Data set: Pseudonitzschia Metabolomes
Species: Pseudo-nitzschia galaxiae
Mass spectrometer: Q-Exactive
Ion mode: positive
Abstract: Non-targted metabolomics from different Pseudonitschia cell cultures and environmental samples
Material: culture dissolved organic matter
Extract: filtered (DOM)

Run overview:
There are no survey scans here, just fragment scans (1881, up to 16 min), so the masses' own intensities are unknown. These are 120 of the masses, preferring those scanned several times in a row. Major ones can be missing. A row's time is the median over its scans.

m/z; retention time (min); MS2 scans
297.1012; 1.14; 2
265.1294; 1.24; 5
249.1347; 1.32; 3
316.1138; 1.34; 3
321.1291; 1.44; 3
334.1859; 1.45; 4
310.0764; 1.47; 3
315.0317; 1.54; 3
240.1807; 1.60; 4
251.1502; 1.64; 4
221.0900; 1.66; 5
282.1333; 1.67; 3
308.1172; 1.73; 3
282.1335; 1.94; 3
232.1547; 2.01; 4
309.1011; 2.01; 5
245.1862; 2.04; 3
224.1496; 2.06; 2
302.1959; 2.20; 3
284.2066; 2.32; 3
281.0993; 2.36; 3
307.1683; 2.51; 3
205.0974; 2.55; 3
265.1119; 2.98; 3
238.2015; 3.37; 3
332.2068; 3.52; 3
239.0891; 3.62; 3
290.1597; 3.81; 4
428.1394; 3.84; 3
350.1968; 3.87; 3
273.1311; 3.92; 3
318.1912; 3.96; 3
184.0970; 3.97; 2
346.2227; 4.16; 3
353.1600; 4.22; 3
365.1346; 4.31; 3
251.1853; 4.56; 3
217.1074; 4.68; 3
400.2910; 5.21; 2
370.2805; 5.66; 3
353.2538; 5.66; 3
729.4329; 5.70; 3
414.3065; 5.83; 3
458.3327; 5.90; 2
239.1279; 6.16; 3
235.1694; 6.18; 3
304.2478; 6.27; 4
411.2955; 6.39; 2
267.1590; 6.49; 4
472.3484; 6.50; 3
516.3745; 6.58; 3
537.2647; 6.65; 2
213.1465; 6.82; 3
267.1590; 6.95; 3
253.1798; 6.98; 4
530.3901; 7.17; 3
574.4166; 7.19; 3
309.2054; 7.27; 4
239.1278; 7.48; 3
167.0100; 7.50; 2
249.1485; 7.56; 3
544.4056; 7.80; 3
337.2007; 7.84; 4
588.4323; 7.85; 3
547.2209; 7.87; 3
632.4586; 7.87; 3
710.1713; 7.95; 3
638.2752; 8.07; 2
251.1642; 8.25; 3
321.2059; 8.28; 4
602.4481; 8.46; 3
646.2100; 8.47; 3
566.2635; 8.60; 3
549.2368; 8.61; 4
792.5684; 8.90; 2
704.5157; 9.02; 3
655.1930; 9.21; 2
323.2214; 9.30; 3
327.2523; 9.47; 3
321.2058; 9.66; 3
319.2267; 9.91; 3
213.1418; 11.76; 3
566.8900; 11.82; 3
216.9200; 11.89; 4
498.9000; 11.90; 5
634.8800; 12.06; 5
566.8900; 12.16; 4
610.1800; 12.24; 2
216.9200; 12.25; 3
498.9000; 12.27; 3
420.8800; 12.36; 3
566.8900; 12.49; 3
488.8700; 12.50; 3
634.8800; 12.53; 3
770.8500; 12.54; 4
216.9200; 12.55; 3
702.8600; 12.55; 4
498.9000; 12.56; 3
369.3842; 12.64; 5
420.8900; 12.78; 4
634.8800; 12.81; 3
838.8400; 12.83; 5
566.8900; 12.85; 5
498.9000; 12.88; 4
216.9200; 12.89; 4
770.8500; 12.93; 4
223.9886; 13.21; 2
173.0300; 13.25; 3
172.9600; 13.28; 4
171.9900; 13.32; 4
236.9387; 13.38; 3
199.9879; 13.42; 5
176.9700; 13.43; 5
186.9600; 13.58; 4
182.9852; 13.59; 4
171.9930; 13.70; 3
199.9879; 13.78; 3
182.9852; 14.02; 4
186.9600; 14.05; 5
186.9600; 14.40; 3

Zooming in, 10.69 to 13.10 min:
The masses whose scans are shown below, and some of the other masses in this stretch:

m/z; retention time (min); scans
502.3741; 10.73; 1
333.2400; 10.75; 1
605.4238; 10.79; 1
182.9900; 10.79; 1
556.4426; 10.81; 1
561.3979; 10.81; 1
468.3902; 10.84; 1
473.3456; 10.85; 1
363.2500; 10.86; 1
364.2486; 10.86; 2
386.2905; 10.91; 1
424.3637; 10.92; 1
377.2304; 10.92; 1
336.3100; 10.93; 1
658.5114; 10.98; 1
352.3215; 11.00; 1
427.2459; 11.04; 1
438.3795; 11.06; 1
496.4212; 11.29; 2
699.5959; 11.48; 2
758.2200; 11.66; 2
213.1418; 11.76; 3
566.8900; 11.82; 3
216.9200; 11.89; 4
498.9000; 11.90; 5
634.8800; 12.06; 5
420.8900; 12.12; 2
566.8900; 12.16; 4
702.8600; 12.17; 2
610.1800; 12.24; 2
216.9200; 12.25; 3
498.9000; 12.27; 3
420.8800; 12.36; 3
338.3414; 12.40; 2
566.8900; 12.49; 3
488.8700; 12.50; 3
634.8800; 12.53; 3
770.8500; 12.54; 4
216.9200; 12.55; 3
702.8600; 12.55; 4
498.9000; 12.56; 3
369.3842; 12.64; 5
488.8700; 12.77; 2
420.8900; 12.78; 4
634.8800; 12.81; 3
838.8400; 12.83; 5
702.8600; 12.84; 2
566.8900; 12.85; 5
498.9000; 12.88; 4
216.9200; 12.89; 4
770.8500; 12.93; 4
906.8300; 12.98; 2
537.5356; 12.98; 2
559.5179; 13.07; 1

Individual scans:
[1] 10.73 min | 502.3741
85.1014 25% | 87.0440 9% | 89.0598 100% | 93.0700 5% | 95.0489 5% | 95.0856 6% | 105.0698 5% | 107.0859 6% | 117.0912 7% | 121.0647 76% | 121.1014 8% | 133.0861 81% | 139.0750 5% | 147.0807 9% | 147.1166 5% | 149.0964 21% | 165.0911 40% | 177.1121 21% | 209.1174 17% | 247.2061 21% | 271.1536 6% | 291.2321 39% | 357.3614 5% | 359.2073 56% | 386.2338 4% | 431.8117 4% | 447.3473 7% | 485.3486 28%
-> C27H52NO7+; most likely C27H48O7 as [M+NH4]+. No structure assigned. Estimated probability 0.98. Likely class: Benzene and substituted derivatives.
Fragment ions: 85.1014 C6H13+ | 87.0440 C4H7O2+ | 93.0700 C7H9+ | 95.0489 C6H7O+ | 95.0856 C7H11+ | 105.0698 C8H9+ | 107.0859 C8H11+ | 117.0912 C6H13O2+ | 121.0647 C8H9O+ | 121.1014 C9H13+ | 139.0750 C8H11O2+ | 147.0807 C10H11O+ | 147.1166 C11H15+ | 149.0964 C10H13O+ | 165.0911 C10H13O2+ | 209.1174 C12H17O3+ | 247.2061 C17H27O+ | 271.1536 C14H23O5+ | 359.2073 C18H31O7+ loss of C9H21N | 485.3486 C27H49O7+ loss of NH3
Possible structures for C27H48O7 [M+NH4]+ (probability): CCCCCCC(C)(C)c1ccc(OCCOCCOCCOCCOCCOCCO)cc1 (0.21) | CCCCCCCCCc1ccc(OCCOCCOCCOCCOCCOCCO)cc1 (0.14) | something else (0.65)

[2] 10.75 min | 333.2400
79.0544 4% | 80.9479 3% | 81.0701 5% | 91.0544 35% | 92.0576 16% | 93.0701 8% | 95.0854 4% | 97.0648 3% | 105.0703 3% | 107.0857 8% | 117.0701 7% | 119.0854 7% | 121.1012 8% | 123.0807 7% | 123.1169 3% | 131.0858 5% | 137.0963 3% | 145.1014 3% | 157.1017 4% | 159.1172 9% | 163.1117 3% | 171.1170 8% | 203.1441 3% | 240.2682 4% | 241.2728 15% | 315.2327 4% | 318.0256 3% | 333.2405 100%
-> Tentatively the lipid FA 19:2;O (C19H34O3, [M+Na]+). Estimated probability 0.55.
Fragment ions: 79.0544 C6H7+ | 81.0701 C6H9+ | 91.0544 C7H7+ | 93.0701 C7H9+ | 95.0854 C7H11+ | 97.0648 C6H9O+ | 105.0703 C8H9+ | 107.0857 C8H11+ | 117.0701 C9H9+ | 119.0854 C9H11+ | 121.1012 C9H13+ | 123.0807 C8H11O+ | 123.1169 C9H15+ | 131.0858 C10H11+ | 137.0963 C9H13O+ loss of C10H21NaO2 | 145.1014 C11H13+ | 157.1017 C12H13+ | 159.1172 C12H15+ | 163.1117 C11H15O+ | 171.1170 C13H15+ | 333.2405 precursor

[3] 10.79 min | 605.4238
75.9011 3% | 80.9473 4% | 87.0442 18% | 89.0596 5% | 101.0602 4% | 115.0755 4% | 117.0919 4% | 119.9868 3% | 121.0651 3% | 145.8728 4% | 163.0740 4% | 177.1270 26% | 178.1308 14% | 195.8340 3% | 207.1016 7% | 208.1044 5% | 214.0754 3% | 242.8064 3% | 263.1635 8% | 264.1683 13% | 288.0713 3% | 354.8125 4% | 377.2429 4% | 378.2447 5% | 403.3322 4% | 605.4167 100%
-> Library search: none. No confident formula. Low-mass fragments fit 121.0651 C8H9O+, 115.0755 C6H11O2+, 101.0602 C5H9O2+, 89.0596 C4H9O2+, 87.0442 C4H7O2+.

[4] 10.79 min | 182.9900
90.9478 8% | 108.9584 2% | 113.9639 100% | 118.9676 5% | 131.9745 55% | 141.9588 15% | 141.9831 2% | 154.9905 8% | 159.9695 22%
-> Reads as inorganic or metal-containing ion. Estimated probability 0.80.

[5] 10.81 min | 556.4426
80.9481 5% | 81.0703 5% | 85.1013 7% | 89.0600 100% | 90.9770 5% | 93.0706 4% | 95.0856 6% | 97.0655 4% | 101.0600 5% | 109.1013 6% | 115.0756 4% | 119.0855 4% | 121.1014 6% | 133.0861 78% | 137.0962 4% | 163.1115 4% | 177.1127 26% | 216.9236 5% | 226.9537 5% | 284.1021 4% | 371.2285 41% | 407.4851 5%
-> [M+NH4]+ of C28H58O9; probably Octaethylene glycol monododecyl ether, CCCCCCCCCCCCOCCOCCOCCOCCOCCOCCOCCOCCO or a near isomer. Estimated probability 0.73. Likely class: Organooxygen compounds.
Fragment ions: 81.0703 C6H9+ | 85.1013 C6H13+ | 89.0600 C4H9O2+ | 95.0856 C7H11+ | 97.0655 C6H9O+ | 101.0600 C5H9O2+ | 109.1013 C8H13+ | 115.0756 C6H11O2+ | 119.0855 C9H11+ | 121.1014 C9H13+ | 133.0861 C6H13O3+ | 137.0962 C9H13O+ | 163.1115 C11H15O+ | 177.1127 C8H17O4+ | 371.2285 C16H35O9+ loss of C12H27N

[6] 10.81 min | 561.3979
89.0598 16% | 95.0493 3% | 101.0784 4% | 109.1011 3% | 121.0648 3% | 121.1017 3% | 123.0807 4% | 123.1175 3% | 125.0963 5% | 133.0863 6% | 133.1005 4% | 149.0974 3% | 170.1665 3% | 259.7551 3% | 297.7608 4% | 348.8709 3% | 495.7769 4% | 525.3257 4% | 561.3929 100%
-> Appears at about the same time as scan 5, and the two masses fit one molecule, C28H58O9, as [M+NH4]+ there and [M+Na]+ here. From this scan alone: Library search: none. Formula candidates: C28H58NaO9+ 0.26. Low-mass fragments fit 133.0863 C6H13O3+, 125.0963 C8H13O+, 123.1175 C9H15+, 123.0807 C8H11O+, 121.1017 C9H13+, 121.0648 C8H9O+, 109.1011 C8H13+, 95.0493 C6H7O+, 89.0598 C4H9O2+.

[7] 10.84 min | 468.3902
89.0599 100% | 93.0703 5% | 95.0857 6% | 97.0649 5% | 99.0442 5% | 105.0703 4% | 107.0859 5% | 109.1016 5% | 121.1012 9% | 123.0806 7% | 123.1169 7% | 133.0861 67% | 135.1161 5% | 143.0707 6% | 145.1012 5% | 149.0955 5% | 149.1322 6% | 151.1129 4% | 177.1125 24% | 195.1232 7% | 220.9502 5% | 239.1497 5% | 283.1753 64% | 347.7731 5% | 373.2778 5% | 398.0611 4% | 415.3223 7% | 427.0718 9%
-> C24H54NO7+; most likely C24H50O7 as [M+NH4]+. No structure assigned. Estimated probability 0.80. Likely class: Organooxygen compounds.
Fragment ions: 93.0703 C7H9+ | 95.0857 C7H11+ | 97.0649 C6H9O+ | 99.0442 C5H7O2+ | 105.0703 C8H9+ | 107.0859 C8H11+ | 109.1016 C8H13+ | 121.1012 C9H13+ | 123.0806 C8H11O+ | 123.1169 C9H15+ | 135.1161 C10H15+ | 143.0707 C7H11O3+ | 145.1012 C11H13+ | 149.0955 C10H13O+ | 149.1322 C11H17+ | 151.1129 C10H15O+ | 195.1232 C8H19O5+ | 239.1497 C10H23O6+ | 283.1753 C12H27O7+ loss of C12H27N
Possible structures for C24H50O7 [M+NH4]+ (probability): Hexaethylene glycol monododecyl ether, CCCCCCCCCCCCOCCOCCOCCOCCOCCOCCO (0.38) | CCCCCCCCCCC(C)OCCOCCOCCOCCOCCOCCO (in silico) (0.05) | something else (0.57)

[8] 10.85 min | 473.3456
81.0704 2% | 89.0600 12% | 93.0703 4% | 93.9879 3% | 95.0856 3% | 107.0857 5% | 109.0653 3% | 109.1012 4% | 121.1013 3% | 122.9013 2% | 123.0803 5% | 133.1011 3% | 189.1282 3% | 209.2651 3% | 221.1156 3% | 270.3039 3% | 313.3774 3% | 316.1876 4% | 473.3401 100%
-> Comes out with scan 7, and the two masses fit one molecule, C24H50O7, as [M+NH4]+ there and [M+Na]+ here. Without that clue: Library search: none. Formula candidates: C24H50NaO7+ 0.40. Low-mass fragments fit 133.1011 C10H13+, 123.0803 C8H11O+, 121.1013 C9H13+, 109.1012 C8H13+, 109.0653 C7H9O+, 107.0857 C8H11+, 95.0856 C7H11+, 93.0703 C7H9+, 89.0600 C4H9O2+, 81.0704 C6H9+.

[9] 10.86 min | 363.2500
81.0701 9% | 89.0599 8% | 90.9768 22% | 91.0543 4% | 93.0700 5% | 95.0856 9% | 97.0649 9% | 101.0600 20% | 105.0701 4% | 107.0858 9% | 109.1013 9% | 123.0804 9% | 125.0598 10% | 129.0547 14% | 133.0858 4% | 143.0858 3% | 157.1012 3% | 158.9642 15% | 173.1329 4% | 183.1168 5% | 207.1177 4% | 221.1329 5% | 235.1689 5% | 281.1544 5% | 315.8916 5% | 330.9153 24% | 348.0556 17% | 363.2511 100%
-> Tentative composition C20H36NaO4+. This scan alone may not settle the call. Estimated probability 0.52.
Fragment ions: 81.0701 C6H9+ | 91.0543 C7H7+ | 93.0700 C7H9+ | 95.0856 C7H11+ | 97.0649 C6H9O+ | 101.0600 C5H9O2+ | 105.0701 C8H9+ | 107.0858 C8H11+ | 109.1013 C8H13+ | 123.0804 C8H11O+ | 125.0598 C7H9O2+ | 129.0547 C6H9O3+ | 143.0858 C11H11+ | 157.1012 C12H13+ | 173.1329 C13H17+ | 183.1168 C14H15+ | 235.1689 C15H23O2+ | 363.2511 precursor

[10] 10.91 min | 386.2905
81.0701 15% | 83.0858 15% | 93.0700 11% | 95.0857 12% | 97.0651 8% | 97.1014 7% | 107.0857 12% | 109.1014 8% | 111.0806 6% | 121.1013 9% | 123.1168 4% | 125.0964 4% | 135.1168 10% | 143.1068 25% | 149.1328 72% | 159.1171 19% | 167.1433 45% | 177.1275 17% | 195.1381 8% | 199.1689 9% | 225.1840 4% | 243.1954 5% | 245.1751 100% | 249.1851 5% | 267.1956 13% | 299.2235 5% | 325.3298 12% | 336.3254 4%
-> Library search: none. Formula candidates: C21H40NO5+ 0.89. Assuming C21H40NO5+: fragment formulas: 267.1956 C16H27O3+, 245.1751 C13H25O4+, 243.1954 C14H27O3+, 199.1689 C12H23O2+, 195.1381 C12H19O2+, 177.1275 C12H17O+, 167.1433 C11H19O+, 159.1171 C12H15+, 149.1328 C11H17+, 143.1068 C8H15O2+, 135.1168 C10H15+, 125.0964 C8H13O+, 121.1013 C9H13+, 111.0806 C7H11O+, 109.1014 C8H13+, 107.0857 C8H11+, 97.1014 C7H13+, 97.0651 C6H9O+, 95.0857 C7H11+, 93.0700 C7H9+, 83.0858 C6H11+, 81.0701 C6H9+.

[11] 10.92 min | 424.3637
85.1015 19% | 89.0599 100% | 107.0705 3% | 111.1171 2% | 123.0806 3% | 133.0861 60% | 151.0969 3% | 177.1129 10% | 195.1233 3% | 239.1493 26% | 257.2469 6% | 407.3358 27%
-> [M+NH4]+ of C22H46O6; probably Laureth-5, CCCCCCCCCCCCOCCOCCOCCOCCOCCO or a near isomer. Estimated probability 0.82. Likely class: Organooxygen compounds.
Fragment ions: 85.1015 C6H13+ | 239.1493 C10H23O6+ loss of C12H27N | 407.3358 C22H47O6+ loss of NH3

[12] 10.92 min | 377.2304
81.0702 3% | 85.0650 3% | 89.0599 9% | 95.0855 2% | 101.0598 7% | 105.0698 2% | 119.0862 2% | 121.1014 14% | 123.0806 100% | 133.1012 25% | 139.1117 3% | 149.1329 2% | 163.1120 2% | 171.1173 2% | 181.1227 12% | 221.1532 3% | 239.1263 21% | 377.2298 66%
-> Tentative composition C20H34NaO5+. Another ion of the same compound would help confirm this. Estimated probability 0.74.
Fragment ions: 101.0598 C5H9O2+ | 121.1014 C9H13+ | 123.0806 C8H11O+ | 133.1012 C10H13+ | 181.1227 C11H17O2+ loss of C9H17NaO3 | 239.1263 C11H20NaO4+ loss of C9H14O | 377.2298 precursor

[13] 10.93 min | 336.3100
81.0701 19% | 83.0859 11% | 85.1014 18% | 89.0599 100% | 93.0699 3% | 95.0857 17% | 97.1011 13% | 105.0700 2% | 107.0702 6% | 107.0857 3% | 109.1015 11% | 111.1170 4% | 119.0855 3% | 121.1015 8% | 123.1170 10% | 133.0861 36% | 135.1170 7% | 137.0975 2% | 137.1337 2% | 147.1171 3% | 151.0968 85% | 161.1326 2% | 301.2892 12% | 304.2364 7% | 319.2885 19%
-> [M+NH4]+ of C18H38O4; a weak lead is Triethylene Glycol Monododecyl Ether, CCCCCCCCCCCCOCCOCCOCCO or something close to it. Estimated probability 0.69. Likely class: Organooxygen compounds.
Fragment ions: 81.0701 C6H9+ | 83.0859 C6H11+ | 85.1014 C6H13+ | 95.0857 C7H11+ | 97.1011 C7H13+ | 107.0702 C4H11O3+ | 109.1015 C8H13+ | 121.1015 C9H13+ | 123.1170 C9H15+ | 135.1170 C10H15+ | 151.0968 C6H15O4+ loss of C12H27N

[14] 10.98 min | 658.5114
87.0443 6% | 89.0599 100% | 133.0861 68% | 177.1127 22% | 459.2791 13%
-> C33H72NO11+; most likely C33H68O11 as [M+NH4]+. No structure assigned. Estimated probability 0.78. Likely class: Organooxygen compounds.
Fragment ions: 87.0443 C4H7O2+ | 89.0599 C4H9O2+ | 133.0861 C6H13O3+ | 177.1127 C8H17O4+ | 459.2791 C20H43O11+ loss of C13H29N
Possible structures for C33H68O11 [M+NH4]+ (probability): C13-Alcohol-10-ethoxylate, CCCCCCCCCCCCCOCCOCCOCCOCCOCCOCCOCCOCCOCCOCCO (0.23) | CCCCCCCCCCCC(C)OCCOCCOCCOCCOCCOCCOCCOCCOCCOCCO (0.20) | CC(C)CCCCCCCCCCOCCOCCOCCOCCOCCOCCOCCOCCOCCOCCO (0.05) | something else (0.52)

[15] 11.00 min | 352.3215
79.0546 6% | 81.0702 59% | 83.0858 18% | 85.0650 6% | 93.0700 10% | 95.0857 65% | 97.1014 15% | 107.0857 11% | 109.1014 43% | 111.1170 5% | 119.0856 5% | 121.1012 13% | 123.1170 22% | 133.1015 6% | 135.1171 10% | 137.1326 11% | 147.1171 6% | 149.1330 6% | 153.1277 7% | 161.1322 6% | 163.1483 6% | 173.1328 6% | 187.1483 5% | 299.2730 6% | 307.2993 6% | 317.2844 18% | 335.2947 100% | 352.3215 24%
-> Tentatively the lipid FA 22:3 (C22H38O2, [M+NH4]+). Estimated probability 0.55.
Fragment ions: 79.0546 C6H7+ | 81.0702 C6H9+ | 83.0858 C6H11+ | 85.0650 C5H9O+ | 93.0700 C7H9+ | 95.0857 C7H11+ | 97.1014 C7H13+ | 107.0857 C8H11+ | 109.1014 C8H13+ | 111.1170 C8H15+ | 119.0856 C9H11+ | 121.1012 C9H13+ | 123.1170 C9H15+ | 133.1015 C10H13+ | 135.1171 C10H15+ | 137.1326 C10H17+ | 147.1171 C11H15+ | 149.1330 C11H17+ | 153.1277 C10H17O+ loss of C12H25NO | 161.1322 C12H17+ | 163.1483 C12H19+ loss of C10H23NO2 | 173.1328 C13H17+ | 187.1483 C14H19+ | 299.2730 C22H35+ loss of 2 H2O + NH3 | 307.2993 C21H39O+ loss of CH3NO | 317.2844 C22H37O+ loss of H2O + NH3 | 335.2947 C22H39O2+ loss of NH3 | 352.3215 precursor

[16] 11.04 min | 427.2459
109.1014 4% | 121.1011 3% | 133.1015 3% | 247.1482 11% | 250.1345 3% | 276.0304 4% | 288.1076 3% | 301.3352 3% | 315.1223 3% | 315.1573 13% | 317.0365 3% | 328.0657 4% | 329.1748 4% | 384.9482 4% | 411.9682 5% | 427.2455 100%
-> Tentative composition C24H36NaO5+. This scan alone may not settle the call.

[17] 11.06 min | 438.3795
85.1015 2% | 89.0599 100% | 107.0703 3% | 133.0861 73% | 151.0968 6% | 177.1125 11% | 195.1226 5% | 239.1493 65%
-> C23H52NO6+; most likely C23H48O6 as [M+NH4]+. No structure assigned. Estimated probability 0.89. Likely class: Organooxygen compounds.
Fragment ions: 151.0968 C6H15O4+ | 195.1226 C8H19O5+ | 239.1493 C10H23O6+ loss of C13H29N
Possible structures for C23H48O6 [M+NH4]+ (probability): 2-[2-[2-[2-(2-tridecoxyethoxy)ethoxy]ethoxy]ethoxy]ethanol, CCCCCCCCCCCCCOCCOCCOCCOCCOCCO (0.20) | CCCCCCCCCCCC(C)OCCOCCOCCOCCOCCO (in silico) (0.11) | something else (0.69)

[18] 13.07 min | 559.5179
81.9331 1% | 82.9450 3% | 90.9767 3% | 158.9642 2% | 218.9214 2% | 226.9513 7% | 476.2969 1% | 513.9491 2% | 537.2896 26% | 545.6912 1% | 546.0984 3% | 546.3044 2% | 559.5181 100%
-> The ion is C34H68N2NaO2+. Another ion of the same compound would help confirm this.

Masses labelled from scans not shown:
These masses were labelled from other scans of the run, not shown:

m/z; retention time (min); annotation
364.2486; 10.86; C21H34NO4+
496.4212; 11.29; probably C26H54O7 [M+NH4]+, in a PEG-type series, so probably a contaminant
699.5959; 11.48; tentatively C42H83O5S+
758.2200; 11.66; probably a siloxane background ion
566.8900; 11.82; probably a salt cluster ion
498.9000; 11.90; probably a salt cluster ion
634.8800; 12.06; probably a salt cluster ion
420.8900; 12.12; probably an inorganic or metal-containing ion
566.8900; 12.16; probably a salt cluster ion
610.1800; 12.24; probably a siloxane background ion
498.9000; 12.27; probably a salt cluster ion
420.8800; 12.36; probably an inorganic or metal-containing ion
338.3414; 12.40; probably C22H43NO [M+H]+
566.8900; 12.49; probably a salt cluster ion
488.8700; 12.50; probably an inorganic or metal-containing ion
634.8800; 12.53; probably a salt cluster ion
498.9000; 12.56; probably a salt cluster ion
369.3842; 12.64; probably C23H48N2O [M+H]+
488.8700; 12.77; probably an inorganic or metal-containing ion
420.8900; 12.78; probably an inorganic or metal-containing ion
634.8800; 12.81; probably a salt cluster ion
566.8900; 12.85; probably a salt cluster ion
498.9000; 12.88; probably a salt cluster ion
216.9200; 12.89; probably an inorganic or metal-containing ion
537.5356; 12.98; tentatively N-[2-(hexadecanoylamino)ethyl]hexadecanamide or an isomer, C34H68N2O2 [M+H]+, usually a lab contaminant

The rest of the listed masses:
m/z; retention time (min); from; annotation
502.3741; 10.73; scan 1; probably C27H48O7 [M+NH4]+
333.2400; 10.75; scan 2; tentatively FA 19:2;O, C19H34O3 [M+Na]+
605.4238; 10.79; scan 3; not assigned
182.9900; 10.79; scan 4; probably an inorganic or metal-containing ion
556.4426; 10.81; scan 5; likely Octaethylene glycol monododecyl ether or an isomer, C28H58O9 [M+NH4]+, usually a lab contaminant
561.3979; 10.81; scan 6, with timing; probably [M+Na]+ of the molecule that gives 556.4426 (likely Octaethylene glycol monododecyl ether or an isomer), usually a lab contaminant
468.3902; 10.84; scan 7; probably C24H50O7 [M+NH4]+
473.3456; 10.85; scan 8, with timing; probably [M+Na]+ of the molecule that gives 468.3902 (C24H50O7)
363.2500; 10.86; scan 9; tentatively C20H36NaO4+
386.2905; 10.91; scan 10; not assigned
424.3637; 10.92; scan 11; likely Laureth-5 or an isomer, C22H46O6 [M+NH4]+, usually a lab contaminant
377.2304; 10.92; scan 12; tentatively C20H34NaO5+
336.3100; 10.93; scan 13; tentatively Triethylene Glycol Monododecyl Ether or an isomer, C18H38O4 [M+NH4]+, usually a lab contaminant
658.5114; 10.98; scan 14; probably C33H68O11 [M+NH4]+
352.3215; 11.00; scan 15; tentatively FA 22:3, C22H38O2 [M+NH4]+
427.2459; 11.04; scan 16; tentatively C24H36NaO5+
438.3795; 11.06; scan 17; probably C23H48O6 [M+NH4]+, in a PEG-type series, so probably a contaminant
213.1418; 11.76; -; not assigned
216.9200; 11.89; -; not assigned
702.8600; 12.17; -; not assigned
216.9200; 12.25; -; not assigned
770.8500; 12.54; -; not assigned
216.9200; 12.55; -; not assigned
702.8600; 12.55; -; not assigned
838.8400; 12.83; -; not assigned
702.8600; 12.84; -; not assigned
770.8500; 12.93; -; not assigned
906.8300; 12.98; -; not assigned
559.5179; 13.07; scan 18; probably C34H68N2NaO2+

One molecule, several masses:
- At 10.81 min, 2 masses probably come from one molecule, likely Octaethylene glycol monododecyl ether or an isomer (C28H58O9), usually a lab contaminant: 556.4426 [M+NH4]+ and 561.3979 [M+Na]+.
- At 10.84 min, 2 masses probably come from one molecule, C24H50O7: 468.3902 [M+NH4]+ and 473.3456 [M+Na]+.